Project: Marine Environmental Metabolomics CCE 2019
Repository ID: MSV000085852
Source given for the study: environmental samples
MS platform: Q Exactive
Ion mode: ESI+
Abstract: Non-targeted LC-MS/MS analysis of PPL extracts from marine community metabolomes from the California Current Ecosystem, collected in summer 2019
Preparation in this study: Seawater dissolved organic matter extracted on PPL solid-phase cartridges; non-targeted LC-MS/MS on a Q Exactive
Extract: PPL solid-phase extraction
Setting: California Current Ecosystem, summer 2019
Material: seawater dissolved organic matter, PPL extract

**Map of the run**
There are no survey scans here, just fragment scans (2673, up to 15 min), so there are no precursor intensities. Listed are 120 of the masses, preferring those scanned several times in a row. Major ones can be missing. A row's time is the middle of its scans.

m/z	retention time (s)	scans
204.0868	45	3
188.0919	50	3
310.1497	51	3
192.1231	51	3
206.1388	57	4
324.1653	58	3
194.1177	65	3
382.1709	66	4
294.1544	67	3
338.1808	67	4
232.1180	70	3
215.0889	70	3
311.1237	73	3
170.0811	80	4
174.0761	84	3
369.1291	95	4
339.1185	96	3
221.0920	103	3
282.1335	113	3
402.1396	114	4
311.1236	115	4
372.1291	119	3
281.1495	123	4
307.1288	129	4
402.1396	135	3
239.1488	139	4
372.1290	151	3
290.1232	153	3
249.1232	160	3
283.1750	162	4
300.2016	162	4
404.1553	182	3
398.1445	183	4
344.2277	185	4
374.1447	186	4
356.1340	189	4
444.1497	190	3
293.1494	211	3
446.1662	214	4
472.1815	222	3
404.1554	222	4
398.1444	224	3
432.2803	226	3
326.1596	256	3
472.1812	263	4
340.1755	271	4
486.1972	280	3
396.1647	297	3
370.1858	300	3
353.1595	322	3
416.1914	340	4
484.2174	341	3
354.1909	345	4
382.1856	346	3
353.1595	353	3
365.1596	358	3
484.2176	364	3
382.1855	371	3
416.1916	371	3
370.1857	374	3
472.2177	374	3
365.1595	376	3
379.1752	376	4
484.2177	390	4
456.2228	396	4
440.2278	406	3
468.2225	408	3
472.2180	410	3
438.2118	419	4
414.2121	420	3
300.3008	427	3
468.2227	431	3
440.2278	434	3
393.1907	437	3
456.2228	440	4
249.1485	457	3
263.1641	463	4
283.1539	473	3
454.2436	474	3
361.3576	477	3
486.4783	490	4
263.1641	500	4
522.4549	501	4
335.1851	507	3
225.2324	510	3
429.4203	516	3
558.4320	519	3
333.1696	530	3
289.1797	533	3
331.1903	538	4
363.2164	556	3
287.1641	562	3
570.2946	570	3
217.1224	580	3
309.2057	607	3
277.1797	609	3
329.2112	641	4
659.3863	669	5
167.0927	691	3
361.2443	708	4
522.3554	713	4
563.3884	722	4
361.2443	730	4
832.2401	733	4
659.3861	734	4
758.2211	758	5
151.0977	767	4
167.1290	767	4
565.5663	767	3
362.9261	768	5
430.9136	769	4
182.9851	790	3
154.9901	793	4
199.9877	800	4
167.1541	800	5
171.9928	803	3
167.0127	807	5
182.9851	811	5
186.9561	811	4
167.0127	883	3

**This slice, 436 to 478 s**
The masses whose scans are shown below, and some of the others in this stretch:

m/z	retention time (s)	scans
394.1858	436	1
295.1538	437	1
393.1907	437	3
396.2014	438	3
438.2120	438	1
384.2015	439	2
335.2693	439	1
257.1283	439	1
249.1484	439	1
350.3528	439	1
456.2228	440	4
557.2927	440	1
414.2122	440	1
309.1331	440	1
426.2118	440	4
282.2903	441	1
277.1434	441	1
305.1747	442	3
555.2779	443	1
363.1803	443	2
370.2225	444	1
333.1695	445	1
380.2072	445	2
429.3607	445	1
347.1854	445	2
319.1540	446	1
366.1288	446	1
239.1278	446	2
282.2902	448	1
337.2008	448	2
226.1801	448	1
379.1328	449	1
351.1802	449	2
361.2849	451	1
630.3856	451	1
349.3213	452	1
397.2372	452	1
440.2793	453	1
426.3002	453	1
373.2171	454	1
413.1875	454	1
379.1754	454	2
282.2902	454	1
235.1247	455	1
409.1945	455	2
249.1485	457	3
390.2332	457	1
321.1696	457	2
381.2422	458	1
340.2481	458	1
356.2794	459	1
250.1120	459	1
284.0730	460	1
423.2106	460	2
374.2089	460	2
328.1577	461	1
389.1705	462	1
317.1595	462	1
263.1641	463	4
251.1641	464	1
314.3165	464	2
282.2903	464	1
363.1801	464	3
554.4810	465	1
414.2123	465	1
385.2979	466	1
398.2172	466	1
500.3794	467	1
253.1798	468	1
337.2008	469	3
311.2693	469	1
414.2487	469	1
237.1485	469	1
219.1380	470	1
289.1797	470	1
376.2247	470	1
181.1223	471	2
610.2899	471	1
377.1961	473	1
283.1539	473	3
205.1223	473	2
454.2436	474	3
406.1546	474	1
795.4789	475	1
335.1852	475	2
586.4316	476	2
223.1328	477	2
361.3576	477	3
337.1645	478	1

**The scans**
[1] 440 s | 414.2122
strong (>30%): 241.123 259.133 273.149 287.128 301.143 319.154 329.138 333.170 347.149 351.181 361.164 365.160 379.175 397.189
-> Likely formula C20H28O8 ([M+NH4]+, ion C20H32NO8+). (p = 0.96).
Fragment ions: 273.149 C17H21O3+ | 287.128 C17H19O4+ | 301.143 C18H21O4+ | 319.154 C18H23O5+ | 329.138 C19H21O5+ | 333.170 C19H25O5+ | 347.149 C19H23O6+ | 351.181 C19H27O6+ (loss of CH5NO2) | 365.160 C19H25O7+ | 379.175 C20H27O7+ (loss of H2O + NH3)

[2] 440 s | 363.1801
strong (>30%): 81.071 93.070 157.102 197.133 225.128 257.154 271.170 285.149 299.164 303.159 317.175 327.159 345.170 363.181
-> Composition C20H27O6+; not identified further. (p = 1.00).
Fragment ions: 81.071 C6H9+ | 93.070 C7H9+ | 157.102 C12H13+ | 197.133 C15H17+ | 225.128 C16H17O+ | 257.154 C17H21O2+ | 271.170 C18H23O2+ (loss of C2H4O4) | 285.149 C18H21O3+ (loss of C2H6O3) | 299.164 C19H23O3+ (loss of CH2O2 + H2O) | 303.159 C18H23O4+ (loss of C2H4O2) | 317.175 C19H25O4+ (loss of CH2O2) | 327.159 C20H23O4+ (loss of 2 H2O) | 345.170 C20H25O5+ (loss of H2O) | 363.181 C20H27O6+ (precursor)

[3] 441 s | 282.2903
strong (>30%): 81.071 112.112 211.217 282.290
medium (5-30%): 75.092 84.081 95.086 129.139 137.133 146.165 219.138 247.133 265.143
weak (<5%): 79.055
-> Likely formula C17H35N3 ([M+H]+, ion C17H36N3+). (p = 0.97).
Chance of each structure for C17H35N3 [M+H]+: CC(C)=CCCC(C)=CCNCCCNCCCCN (in silico), p=0.08 | CC(C)=CCCC(C)=CCNCCCCNCCCN (in silico), p=0.06 | other, p=0.86
Fragment ions: 75.092 C3H11N2+ | 79.055 C6H7+ | 81.071 C6H9+ | 84.081 C5H10N+ | 95.086 C7H11+ | 112.112 C7H14N+ | 129.139 C7H17N2+ | 137.133 C10H17+ | 146.165 C7H20N3+ | 211.217 C13H27N2+ (loss of C4H9N) | 282.290 C17H36N3+ (precursor)

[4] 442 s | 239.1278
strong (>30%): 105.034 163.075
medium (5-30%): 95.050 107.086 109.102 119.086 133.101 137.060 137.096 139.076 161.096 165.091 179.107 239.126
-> Likely formula C13H18O4 ([M+H]+, ion C13H19O4+). (p = 0.99). Class: Benzene and substituted derivatives.
Fragment ions: 95.050 C6H7O+ | 105.034 C7H5O+ | 107.086 C8H11+ | 109.102 C8H13+ | 119.086 C9H11+ | 137.060 C8H9O2+ | 137.096 C9H13O+ | 139.076 C8H11O2+ | 161.096 C11H13O+ (loss of C2H6O3) | 163.075 C10H11O2+ (loss of C3H8O2) | 165.091 C10H13O2+ (loss of C3H6O2) | 179.107 C11H15O2+ (loss of C2H4O2) | 239.126 C13H19O4+ (precursor)

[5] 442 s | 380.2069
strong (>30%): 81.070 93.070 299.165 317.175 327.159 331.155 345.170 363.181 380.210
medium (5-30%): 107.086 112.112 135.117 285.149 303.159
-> Ion formula probably C20H30NO6+. This ion alone may not settle the call. (p = 0.59).
Fragment ions: 81.070 C6H9+ | 93.070 C7H9+ | 107.086 C8H11+ | 135.117 C10H15+ | 285.149 C18H21O3+ | 299.165 C19H23O3+ | 303.159 C18H23O4+ (loss of C2H7NO2) | 317.175 C19H25O4+ (loss of CH5NO2) | 327.159 C20H23O4+ (loss of 2 H2O + NH3) | 331.155 C19H23O5+ | 345.170 C20H25O5+ (loss of H2O + NH3) | 363.181 C20H27O6+ (loss of NH3) | 380.210 C20H30NO6+ (precursor)

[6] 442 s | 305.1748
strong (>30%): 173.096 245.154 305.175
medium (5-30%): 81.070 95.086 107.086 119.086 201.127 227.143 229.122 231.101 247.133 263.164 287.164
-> Composition C18H25O4+; not identified further. (p = 1.00).
Fragment ions: 81.070 C6H9+ | 95.086 C7H11+ | 107.086 C8H11+ | 119.086 C9H11+ | 173.096 C12H13O+ | 201.127 C14H17O+ | 227.143 C16H19O+ (loss of C2H6O3) | 229.122 C15H17O2+ (loss of C3H8O2) | 231.101 C14H15O3+ (loss of C4H10O) | 245.154 C16H21O2+ (loss of C2H4O2) | 247.133 C15H19O3+ (loss of C3H6O) | 263.164 C16H23O3+ (loss of C2H2O) | 287.164 C18H23O3+ (loss of H2O) | 305.175 C18H25O4+ (precursor)

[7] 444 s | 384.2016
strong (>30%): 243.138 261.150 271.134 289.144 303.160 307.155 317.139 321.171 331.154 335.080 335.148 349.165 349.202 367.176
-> Composition C19H30NO7+; not identified further. (p = 1.00).
Fragment ions: 243.138 C16H19O2+ | 261.150 C16H21O3+ | 271.134 C17H19O3+ | 289.144 C17H21O4+ | 303.160 C18H23O4+ | 307.155 C17H23O5+ (loss of C2H7NO2) | 317.139 C18H21O5+ | 321.171 C18H25O5+ (loss of CH5NO2) | 331.154 C19H23O5+ (loss of 2 H2O + NH3) | 349.165 C19H25O6+ (loss of H2O + NH3) | 367.176 C19H27O7+ (loss of NH3)

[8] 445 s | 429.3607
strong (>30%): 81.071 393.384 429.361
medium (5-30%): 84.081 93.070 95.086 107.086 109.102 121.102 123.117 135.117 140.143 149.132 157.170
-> Neutral losses: HCl to 393.384. Fragments with one fitting formula: 157.170 C9H21N2+, 149.132 C11H17+, 140.143 C9H18N+, 135.117 C10H15+, 123.117 C9H15+, 121.102 C9H13+, 109.102 C8H13+, 107.086 C8H11+, 95.086 C7H11+, 93.070 C7H9+, 84.081 C5H10N+, 81.071 C6H9+.

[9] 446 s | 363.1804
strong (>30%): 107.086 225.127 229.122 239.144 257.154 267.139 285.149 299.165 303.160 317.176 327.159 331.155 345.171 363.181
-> Composition C20H27O6+; not identified further. (p = 1.00).
Fragment ions: 107.086 C8H11+ | 225.127 C16H17O+ | 239.144 C17H19O+ | 257.154 C17H21O2+ | 267.139 C18H19O2+ | 285.149 C18H21O3+ (loss of C2H6O3) | 299.165 C19H23O3+ (loss of CH2O2 + H2O) | 303.160 C18H23O4+ (loss of C2H4O2) | 317.176 C19H25O4+ (loss of CH2O2) | 327.159 C20H23O4+ (loss of 2 H2O) | 331.155 C19H23O5+ (loss of CH4O) | 345.171 C20H25O5+ (loss of H2O) | 363.181 C20H27O6+ (precursor)

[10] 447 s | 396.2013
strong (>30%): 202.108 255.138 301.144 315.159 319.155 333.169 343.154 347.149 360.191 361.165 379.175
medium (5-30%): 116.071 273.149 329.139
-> Composition C20H30NO7+; not identified further. (p = 1.00).
Fragment ions: 202.108 C9H16NO4+ | 255.138 C17H19O2+ | 273.149 C17H21O3+ | 301.144 C18H21O4+ | 315.159 C19H23O4+ | 319.155 C18H23O5+ (loss of C2H7NO2) | 329.139 C19H21O5+ | 343.154 C20H23O5+ (loss of 2 H2O + NH3) | 347.149 C19H23O6+ | 361.165 C20H25O6+ (loss of H2O + NH3) | 379.175 C20H27O7+ (loss of NH3)

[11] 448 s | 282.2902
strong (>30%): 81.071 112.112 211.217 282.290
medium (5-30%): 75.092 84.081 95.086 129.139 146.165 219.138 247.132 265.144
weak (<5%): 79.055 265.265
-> Likely formula C17H35N3 ([M+H]+, ion C17H36N3+). (p = 0.96).
Chance of each structure for C17H35N3 [M+H]+: CC(C)=CCCC(C)=CCNCCCNCCCCN (in silico), p=0.08 | CC(C)=CCCC(C)=CCNCCCCNCCCN (in silico), p=0.06 | other, p=0.86
Fragment ions: 75.092 C3H11N2+ | 79.055 C6H7+ | 81.071 C6H9+ | 84.081 C5H10N+ | 95.086 C7H11+ | 112.112 C7H14N+ | 129.139 C7H17N2+ | 146.165 C7H20N3+ | 211.217 C13H27N2+ (loss of C4H9N) | 265.265 C17H33N2+ (loss of NH3) | 282.290 C17H36N3+ (precursor)

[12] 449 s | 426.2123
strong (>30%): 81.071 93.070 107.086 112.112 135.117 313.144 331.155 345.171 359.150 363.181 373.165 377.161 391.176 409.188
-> Composition C21H32NO8+; not identified further. (p = 0.99).
Fragment ions: 81.071 C6H9+ | 93.070 C7H9+ | 107.086 C8H11+ | 135.117 C10H15+ | 313.144 C19H21O4+ | 331.155 C19H23O5+ | 345.171 C20H25O5+ | 359.150 C20H23O6+ | 363.181 C20H27O6+ (loss of CH5NO2) | 373.165 C21H25O6+ (loss of 2 H2O + NH3) | 377.161 C20H25O7+ | 391.176 C21H27O7+ (loss of H2O + NH3) | 409.188 C21H29O8+ (loss of NH3)

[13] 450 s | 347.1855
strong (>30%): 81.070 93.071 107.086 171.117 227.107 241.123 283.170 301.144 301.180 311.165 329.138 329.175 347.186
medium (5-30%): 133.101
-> Level 4: C20H27O5+.
Fragment ions: 81.070 C6H9+ | 93.071 C7H9+ | 107.086 C8H11+ | 171.117 C13H15+ | 227.107 C15H15O2+ | 241.123 C16H17O2+ | 283.170 C19H23O2+ (loss of CH2O2 + H2O) | 301.144 C18H21O4+ (loss of C2H6O) | 301.180 C19H25O3+ (loss of CH2O2) | 311.165 C20H23O3+ (loss of 2 H2O) | 329.175 C20H25O4+ (loss of H2O) | 347.186 C20H27O5+ (precursor)

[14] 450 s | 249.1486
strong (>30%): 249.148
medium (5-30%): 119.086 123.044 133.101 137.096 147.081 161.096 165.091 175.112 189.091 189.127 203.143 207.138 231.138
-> Likely formula C15H20O3 ([M+H]+, ion C15H21O3+). (p = 0.79).
Fragment ions: 119.086 C9H11+ | 123.044 C7H7O2+ | 137.096 C9H13O+ | 147.081 C10H11O+ | 161.096 C11H13O+ (loss of C4H8O2) | 165.091 C10H13O2+ (loss of C5H8O) | 175.112 C12H15O+ (loss of C3H6O2) | 189.091 C12H13O2+ (loss of C3H8O) | 189.127 C13H17O+ (loss of C2H4O2) | 203.143 C14H19O+ (loss of CH2O2) | 207.138 C13H19O2+ (loss of C2H2O) | 231.138 C15H19O2+ (loss of H2O) | 249.148 C15H21O3+ (precursor)

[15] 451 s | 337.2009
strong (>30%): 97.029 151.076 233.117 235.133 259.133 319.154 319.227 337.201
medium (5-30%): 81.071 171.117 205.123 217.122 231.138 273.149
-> Composition C19H29O5+; not identified further. (p = 0.98).
Fragment ions: 81.071 C6H9+ | 97.029 C5H5O2+ | 151.076 C9H11O2+ | 171.117 C13H15+ | 205.123 C13H17O2+ | 217.122 C14H17O2+ | 231.138 C15H19O2+ | 233.117 C14H17O3+ | 235.133 C14H19O3+ | 259.133 C16H19O3+ | 273.149 C17H21O3+ | 337.201 C19H29O5+ (precursor)

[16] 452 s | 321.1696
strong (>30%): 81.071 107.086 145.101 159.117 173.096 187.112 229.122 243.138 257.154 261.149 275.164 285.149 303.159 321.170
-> Best formula C18H24O5 as [M+H]+; not identified further.
Fragment ions: 81.071 C6H9+ | 107.086 C8H11+ | 159.117 C12H15+ | 173.096 C12H13O+ | 187.112 C13H15O+ | 229.122 C15H17O2+ (loss of C3H8O3) | 243.138 C16H19O2+ (loss of C2H6O3) | 257.154 C17H21O2+ (loss of CH2O2 + H2O) | 261.149 C16H21O3+ (loss of C2H4O2) | 275.164 C17H23O3+ (loss of CH2O2) | 285.149 C18H21O3+ (loss of 2 H2O) | 303.159 C18H23O4+ (loss of H2O) | 321.170 C18H25O5+ (precursor)

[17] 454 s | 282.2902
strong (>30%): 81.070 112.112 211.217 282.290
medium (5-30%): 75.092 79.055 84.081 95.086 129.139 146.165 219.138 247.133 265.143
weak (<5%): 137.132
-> Likely formula C17H35N3 ([M+H]+, ion C17H36N3+). (p = 0.97).
Chance of each structure for C17H35N3 [M+H]+: CC(C)=CCCC(C)=CCNCCCNCCCCN (in silico), p=0.08 | CC(C)=CCCC(C)=CCNCCCCNCCCN (in silico), p=0.06 | other, p=0.86
Fragment ions: 75.092 C3H11N2+ | 79.055 C6H7+ | 81.070 C6H9+ | 84.081 C5H10N+ | 95.086 C7H11+ | 112.112 C7H14N+ | 129.139 C7H17N2+ | 137.132 C10H17+ | 146.165 C7H20N3+ | 211.217 C13H27N2+ (loss of C4H9N) | 282.290 C17H36N3+ (precursor)

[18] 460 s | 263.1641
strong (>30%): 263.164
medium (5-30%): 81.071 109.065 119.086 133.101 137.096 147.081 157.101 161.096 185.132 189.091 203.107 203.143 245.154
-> Level 3: related to the [M+H]+ ion of Damsin, C=C1C(=O)OC2C1CCC(C)C1CCC(=O)C12C, with +CH2 (+14.0157 Da). So [M+H]+ of C16H22O3. The link is tentative.
Fragment ions: 81.071 C6H9+ | 109.065 C7H9O+ | 119.086 C9H11+ | 137.096 C9H13O+ | 147.081 C10H11O+ | 157.101 C12H13+ | 161.096 C11H13O+ | 185.132 C14H17+ (loss of C2H6O3) | 189.091 C12H13O2+ (loss of C4H10O) | 203.107 C13H15O2+ (loss of C3H8O) | 203.143 C14H19O+ (loss of C2H4O2) | 245.154 C16H21O2+ (loss of H2O) | 263.164 C16H23O3+ (precursor)

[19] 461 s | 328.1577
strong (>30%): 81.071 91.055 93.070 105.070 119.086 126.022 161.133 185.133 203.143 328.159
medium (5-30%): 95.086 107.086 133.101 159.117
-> Composition C16H26NO4S+; not identified further. (p = 0.95).
Fragment ions: 81.071 C6H9+ | 91.055 C7H7+ | 93.070 C7H9+ | 95.086 C7H11+ | 105.070 C8H9+ | 107.086 C8H11+ | 119.086 C9H11+ | 126.022 C2H8NO3S+ | 159.117 C12H15+ | 161.133 C12H17+ | 185.133 C14H17+ | 203.143 C14H19O+ | 328.159 C16H26NO4S+ (precursor)

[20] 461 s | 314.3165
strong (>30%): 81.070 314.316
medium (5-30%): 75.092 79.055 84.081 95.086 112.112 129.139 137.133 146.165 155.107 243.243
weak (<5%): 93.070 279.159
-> Likely formula C18H39N3O ([M+H]+, ion C18H40N3O+). (p = 0.82).
Fragment ions: 75.092 C3H11N2+ | 79.055 C6H7+ | 81.070 C6H9+ | 84.081 C5H10N+ | 93.070 C7H9+ | 95.086 C7H11+ | 112.112 C7H14N+ | 129.139 C7H17N2+ | 137.133 C10H17+ | 146.165 C7H20N3+ | 243.243 C14H31N2O+ (loss of C4H9N) | 314.316 C18H40N3O+ (precursor)

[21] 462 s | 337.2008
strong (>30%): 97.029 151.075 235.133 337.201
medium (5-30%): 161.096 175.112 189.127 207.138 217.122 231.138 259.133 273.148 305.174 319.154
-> Composition C19H29O5+; not identified further. (p = 0.99).
Fragment ions: 97.029 C5H5O2+ | 151.075 C9H11O2+ | 161.096 C11H13O+ | 175.112 C12H15O+ | 189.127 C13H17O+ | 207.138 C13H19O2+ | 217.122 C14H17O2+ | 231.138 C15H19O2+ | 235.133 C14H19O3+ | 259.133 C16H19O3+ | 337.201 C19H29O5+ (precursor)

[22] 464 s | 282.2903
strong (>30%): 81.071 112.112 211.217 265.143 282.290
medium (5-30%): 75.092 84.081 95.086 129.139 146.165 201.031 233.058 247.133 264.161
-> Likely formula C17H35N3 ([M+H]+, ion C17H36N3+). (p = 0.97).
Fragment ions: 75.092 C3H11N2+ | 81.071 C6H9+ | 84.081 C5H10N+ | 95.086 C7H11+ | 112.112 C7H14N+ | 129.139 C7H17N2+ | 146.165 C7H20N3+ | 211.217 C13H27N2+ (loss of C4H9N) | 282.290 C17H36N3+ (precursor)

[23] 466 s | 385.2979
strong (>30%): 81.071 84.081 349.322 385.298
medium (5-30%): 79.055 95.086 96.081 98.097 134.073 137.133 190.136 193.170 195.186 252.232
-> Neutral losses: HCl to 349.322. Fragments with one fitting formula: 137.133 C10H17+, 98.097 C6H12N+, 96.081 C6H10N+, 95.086 C7H11+, 84.081 C5H10N+, 81.071 C6H9+, 79.055 C6H7+.

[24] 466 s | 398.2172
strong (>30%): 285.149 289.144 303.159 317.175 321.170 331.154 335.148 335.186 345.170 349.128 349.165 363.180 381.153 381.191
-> Composition C20H32NO7+; not identified further. (p = 1.00).
Fragment ions: 285.149 C18H21O3+ | 289.144 C17H21O4+ | 303.159 C18H23O4+ | 317.175 C19H25O4+ | 321.170 C18H25O5+ (loss of C2H7NO2) | 331.154 C19H23O5+ | 335.186 C19H27O5+ (loss of CH5NO2) | 345.170 C20H25O5+ (loss of 2 H2O + NH3) | 349.165 C19H25O6+ | 363.180 C20H27O6+ (loss of H2O + NH3) | 381.191 C20H29O7+ (loss of NH3)

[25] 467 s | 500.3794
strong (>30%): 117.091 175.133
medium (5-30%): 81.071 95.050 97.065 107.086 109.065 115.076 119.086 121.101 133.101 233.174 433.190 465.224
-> Likely PPG (8), CC(O)COC(C)COC(C)COC(C)COC(C)COC(C)COC(C)COC(C)CO or a close isomer (C24H50O9, [M+NH4]+). (p = 0.82).
Chance of each structure for C24H50O9 [M+NH4]+: PPG (8), CC(O)COC(C)COC(C)COC(C)COC(C)COC(C)COC(C)COC(C)CO, p=0.22 | other, p=0.78
Fragment ions: 81.071 C6H9+ | 95.050 C6H7O+ | 97.065 C6H9O+ | 107.086 C8H11+ | 109.065 C7H9O+ | 115.076 C6H11O2+ | 117.091 C6H13O2+ | 119.086 C9H11+ | 121.101 C9H13+ | 175.133 C9H19O3+

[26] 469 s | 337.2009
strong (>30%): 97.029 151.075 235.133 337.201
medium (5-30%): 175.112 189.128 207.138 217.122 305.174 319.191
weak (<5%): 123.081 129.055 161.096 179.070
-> Likely formula C19H28O5 ([M+H]+, ion C19H29O5+). (p = 0.84).
Fragment ions: 97.029 C5H5O2+ | 123.081 C8H11O+ | 129.055 C6H9O3+ | 151.075 C9H11O2+ | 161.096 C11H13O+ | 175.112 C12H15O+ | 179.070 C10H11O3+ | 189.128 C13H17O+ | 207.138 C13H19O2+ | 217.122 C14H17O2+ | 235.133 C14H19O3+ | 319.191 C19H27O4+ (loss of H2O) | 337.201 C19H29O5+ (precursor)

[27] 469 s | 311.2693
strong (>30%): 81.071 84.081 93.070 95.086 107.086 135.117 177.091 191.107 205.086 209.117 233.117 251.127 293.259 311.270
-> Likely formula C18H34N2O2 ([M+H]+, ion C18H35N2O2+). A better scan would help confirm this. (p = 0.75).
Chance of each structure for C18H34N2O2 [M+H]+: 1,8-diazacycloicosane-2,9-dione, O=C1CCCCCCCCCCCNC(=O)CCCCCN1, p=0.16 | other, p=0.84
Fragment ions: 81.071 C6H9+ | 84.081 C5H10N+ | 93.070 C7H9+ | 95.086 C7H11+ | 107.086 C8H11+ | 135.117 C10H15+ | 293.259 C18H33N2O+ (loss of H2O) | 311.270 C18H35N2O2+ (precursor)

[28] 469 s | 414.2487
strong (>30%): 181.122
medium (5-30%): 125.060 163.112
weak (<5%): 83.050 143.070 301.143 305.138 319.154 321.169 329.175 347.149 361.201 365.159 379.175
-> Likely formula C21H32O7 ([M+NH4]+, ion C21H36NO7+). (p = 0.73).
Fragment ions: 125.060 C7H9O2+ | 163.112 C11H15O+ | 181.122 C11H17O2+

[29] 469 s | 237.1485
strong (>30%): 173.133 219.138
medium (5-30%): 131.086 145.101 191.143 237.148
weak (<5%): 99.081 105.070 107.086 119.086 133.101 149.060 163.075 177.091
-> Likely formula C14H20O3 ([M+H]+, ion C14H21O3+). (p = 0.97).
Fragment ions: 119.086 C9H11+ | 131.086 C10H11+ | 173.133 C13H17+ (loss of CH2O2 + H2O) | 191.143 C13H19O+ (loss of CH2O2) | 219.138 C14H19O2+ (loss of H2O) | 237.148 C14H21O3+ (precursor)

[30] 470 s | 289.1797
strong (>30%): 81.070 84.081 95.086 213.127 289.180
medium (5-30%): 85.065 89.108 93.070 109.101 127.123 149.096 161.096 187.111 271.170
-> Neutral losses: H2O to 271.170. Fragments with one fitting formula: 149.096 C10H13O+, 127.123 C7H15N2+, 109.101 C8H13+, 95.086 C7H11+, 93.070 C7H9+, 89.108 C4H13N2+, 85.065 C5H9O+, 84.081 C5H10N+, 81.070 C6H9+.

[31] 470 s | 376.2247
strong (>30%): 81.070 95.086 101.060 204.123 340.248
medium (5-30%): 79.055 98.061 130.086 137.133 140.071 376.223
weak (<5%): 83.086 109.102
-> Neutral losses: HCl to 340.248. Fragments with one fitting formula: 140.071 C7H10NO2+, 137.133 C10H17+, 130.086 C6H12NO2+, 101.060 C5H9O2+, 98.061 C5H8NO+, 95.086 C7H11+, 81.070 C6H9+, 79.055 C6H7+.

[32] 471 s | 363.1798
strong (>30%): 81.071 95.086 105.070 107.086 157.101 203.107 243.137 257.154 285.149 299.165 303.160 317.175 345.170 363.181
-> Likely formula C20H26O6 ([M+H]+, ion C20H27O6+). (p = 0.91).
Fragment ions: 81.071 C6H9+ | 95.086 C7H11+ | 105.070 C8H9+ | 107.086 C8H11+ | 157.101 C12H13+ | 203.107 C13H15O2+ | 257.154 C17H21O2+ | 285.149 C18H21O3+ (loss of C2H6O3) | 299.165 C19H23O3+ (loss of CH2O2 + H2O) | 303.160 C18H23O4+ (loss of C2H4O2) | 317.175 C19H25O4+ (loss of CH2O2) | 345.170 C20H25O5+ (loss of H2O) | 363.181 C20H27O6+ (precursor)

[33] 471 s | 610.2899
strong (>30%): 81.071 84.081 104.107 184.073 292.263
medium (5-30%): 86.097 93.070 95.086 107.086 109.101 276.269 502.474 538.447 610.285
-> Candidate ion formulas, none certain: C36H40N3O6+ 0.09. Fragments with one fitting formula: 109.101 C8H13+, 107.086 C8H11+, 104.107 C5H14NO+, 95.086 C7H11+, 93.070 C7H9+, 86.097 C5H12N+, 84.081 C5H10N+, 81.071 C6H9+.

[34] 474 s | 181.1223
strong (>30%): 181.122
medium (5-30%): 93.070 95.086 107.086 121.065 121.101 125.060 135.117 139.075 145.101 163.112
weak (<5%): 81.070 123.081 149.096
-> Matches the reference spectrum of Dihydroactinidiolide. Formula C11H16O2, ion [M+H]+, structure CC1(C)CCCC2(C)OC(=O)C=C12.
Fragment ions: 81.070 C6H9+ | 93.070 C7H9+ (loss of C4H8O2) | 95.086 C7H11+ (loss of C4H6O2) | 107.086 C8H11+ (loss of C3H6O2) | 121.065 C8H9O+ (loss of C3H8O) | 121.101 C9H13+ (loss of C2H4O2) | 123.081 C8H11O+ (loss of C3H6O) | 125.060 C7H9O2+ (loss of C4H8) | 135.117 C10H15+ (loss of CH2O2) | 139.075 C8H11O2+ (loss of C3H6) | 163.112 C11H15O+ (loss of H2O) | 181.122 C11H17O2+ (precursor)

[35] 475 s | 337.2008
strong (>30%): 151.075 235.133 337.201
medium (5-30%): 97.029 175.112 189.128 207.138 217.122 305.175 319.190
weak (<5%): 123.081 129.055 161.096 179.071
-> Likely formula C19H28O5 ([M+H]+, ion C19H29O5+). (p = 0.84).
Fragment ions: 97.029 C5H5O2+ | 123.081 C8H11O+ | 129.055 C6H9O3+ | 151.075 C9H11O2+ | 161.096 C11H13O+ | 175.112 C12H15O+ | 179.071 C10H11O3+ | 189.128 C13H17O+ | 207.138 C13H19O2+ | 217.122 C14H17O2+ | 235.133 C14H19O3+ | 305.175 C18H25O4+ (loss of CH4O) | 319.190 C19H27O4+ (loss of H2O) | 337.201 C19H29O5+ (precursor)

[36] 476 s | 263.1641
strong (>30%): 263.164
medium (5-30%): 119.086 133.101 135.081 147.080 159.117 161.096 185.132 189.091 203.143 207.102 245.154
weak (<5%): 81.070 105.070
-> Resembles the [M+H-H2O]+ spectrum of artemisinin (CC1CCC2C(C)C(=O)OC3OC4(C)CCC1C32OO4, m/z 265.1434); the precursor differs by +CH2 -O. That gives C16H23O3+. The formula is firmer than the structure.
Fragment ions: 81.070 C6H9+ | 105.070 C8H9+ | 119.086 C9H11+ | 135.081 C9H11O+ | 147.080 C10H11O+ | 159.117 C12H15+ | 161.096 C11H13O+ | 185.132 C14H17+ (loss of C2H6O3) | 189.091 C12H13O2+ (loss of C4H10O) | 203.143 C14H19O+ (loss of C2H4O2) | 207.102 C12H15O3+ (loss of C4H8) | 245.154 C16H21O2+ (loss of H2O) | 263.164 C16H23O3+ (precursor)

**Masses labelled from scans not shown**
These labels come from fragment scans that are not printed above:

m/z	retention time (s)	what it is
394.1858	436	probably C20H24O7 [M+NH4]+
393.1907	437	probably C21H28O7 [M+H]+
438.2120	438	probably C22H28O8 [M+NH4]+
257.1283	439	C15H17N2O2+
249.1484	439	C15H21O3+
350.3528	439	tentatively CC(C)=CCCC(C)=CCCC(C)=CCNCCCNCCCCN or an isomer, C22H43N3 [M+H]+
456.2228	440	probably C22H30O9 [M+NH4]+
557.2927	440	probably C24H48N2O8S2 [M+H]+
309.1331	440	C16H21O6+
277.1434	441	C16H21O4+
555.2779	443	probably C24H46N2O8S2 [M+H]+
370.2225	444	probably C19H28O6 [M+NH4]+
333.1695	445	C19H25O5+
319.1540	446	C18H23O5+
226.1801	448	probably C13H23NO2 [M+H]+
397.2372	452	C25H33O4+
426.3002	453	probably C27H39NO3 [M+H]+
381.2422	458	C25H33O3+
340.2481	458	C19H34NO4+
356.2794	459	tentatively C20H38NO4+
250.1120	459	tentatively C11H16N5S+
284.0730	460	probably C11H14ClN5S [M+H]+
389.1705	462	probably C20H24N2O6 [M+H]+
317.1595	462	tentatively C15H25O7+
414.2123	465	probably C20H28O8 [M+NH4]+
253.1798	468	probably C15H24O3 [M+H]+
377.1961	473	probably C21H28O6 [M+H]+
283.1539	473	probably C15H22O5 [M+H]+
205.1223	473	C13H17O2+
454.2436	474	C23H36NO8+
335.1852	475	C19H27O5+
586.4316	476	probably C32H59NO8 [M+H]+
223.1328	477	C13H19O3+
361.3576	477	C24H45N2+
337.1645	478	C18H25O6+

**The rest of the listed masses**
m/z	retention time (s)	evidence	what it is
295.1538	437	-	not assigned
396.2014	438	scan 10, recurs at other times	C20H30NO7+ (perhaps background, or a peak's tail)
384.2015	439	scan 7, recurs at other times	C19H30NO7+ (perhaps background, or a peak's tail)
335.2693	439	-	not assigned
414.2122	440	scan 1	probably C20H28O8 [M+NH4]+
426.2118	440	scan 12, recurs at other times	C21H32NO8+ (perhaps background, or a peak's tail)
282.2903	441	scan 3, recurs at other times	probably C17H35N3 [M+H]+ (perhaps background, or a peak's tail)
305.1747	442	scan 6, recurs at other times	C18H25O4+ (perhaps background, or a peak's tail)
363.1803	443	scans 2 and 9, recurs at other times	C20H27O6+ (perhaps background, or a peak's tail)
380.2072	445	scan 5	tentatively C20H30NO6+
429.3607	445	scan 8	not assigned
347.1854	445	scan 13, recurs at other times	C20H27O5+ (perhaps background, or a peak's tail)
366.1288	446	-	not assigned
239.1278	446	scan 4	probably C13H18O4 [M+H]+
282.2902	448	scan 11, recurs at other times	probably C17H35N3 [M+H]+ (perhaps background, or a peak's tail)
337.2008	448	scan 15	C19H29O5+
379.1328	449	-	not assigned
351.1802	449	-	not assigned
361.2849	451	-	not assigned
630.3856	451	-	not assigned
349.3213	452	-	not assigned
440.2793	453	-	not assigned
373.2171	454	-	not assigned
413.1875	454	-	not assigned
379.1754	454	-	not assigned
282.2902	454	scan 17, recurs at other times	probably C17H35N3 [M+H]+ (perhaps background, or a peak's tail)
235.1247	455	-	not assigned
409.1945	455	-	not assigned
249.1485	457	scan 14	probably C15H20O3 [M+H]+
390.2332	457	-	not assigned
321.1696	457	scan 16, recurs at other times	probably C18H24O5 [M+H]+ (perhaps background, or a peak's tail)
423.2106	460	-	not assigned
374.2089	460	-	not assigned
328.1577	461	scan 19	C16H26NO4S+
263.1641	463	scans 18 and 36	probably C16H22O3 [M+H]+
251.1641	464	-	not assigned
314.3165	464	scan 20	probably C18H39N3O [M+H]+
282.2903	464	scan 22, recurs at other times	probably C17H35N3 [M+H]+ (perhaps background, or a peak's tail)
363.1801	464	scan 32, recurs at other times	probably C20H26O6 [M+H]+ (perhaps background, or a peak's tail)
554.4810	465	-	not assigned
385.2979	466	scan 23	not assigned
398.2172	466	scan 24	C20H32NO7+
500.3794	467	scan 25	likely PPG (8) or an isomer, C24H50O9 [M+NH4]+, usually a lab contaminant
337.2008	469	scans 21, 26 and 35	probably C19H28O5 [M+H]+
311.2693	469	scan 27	probably C18H34N2O2 [M+H]+
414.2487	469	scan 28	probably C21H32O7 [M+NH4]+
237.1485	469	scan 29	probably C14H20O3 [M+H]+
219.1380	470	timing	probably [M+H-H2O]+ of the molecule that gives 237.1485 (C14H20O3)
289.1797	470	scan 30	not assigned
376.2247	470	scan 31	not assigned
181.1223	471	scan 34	putatively Dihydroactinidiolide, C11H16O2 [M+H]+
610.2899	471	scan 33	not assigned
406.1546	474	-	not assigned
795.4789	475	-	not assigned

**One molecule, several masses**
- At 469 s, 2 masses probably come from one molecule, C14H20O3: 237.1485 [M+H]+ and 219.1380 [M+H-H2O]+.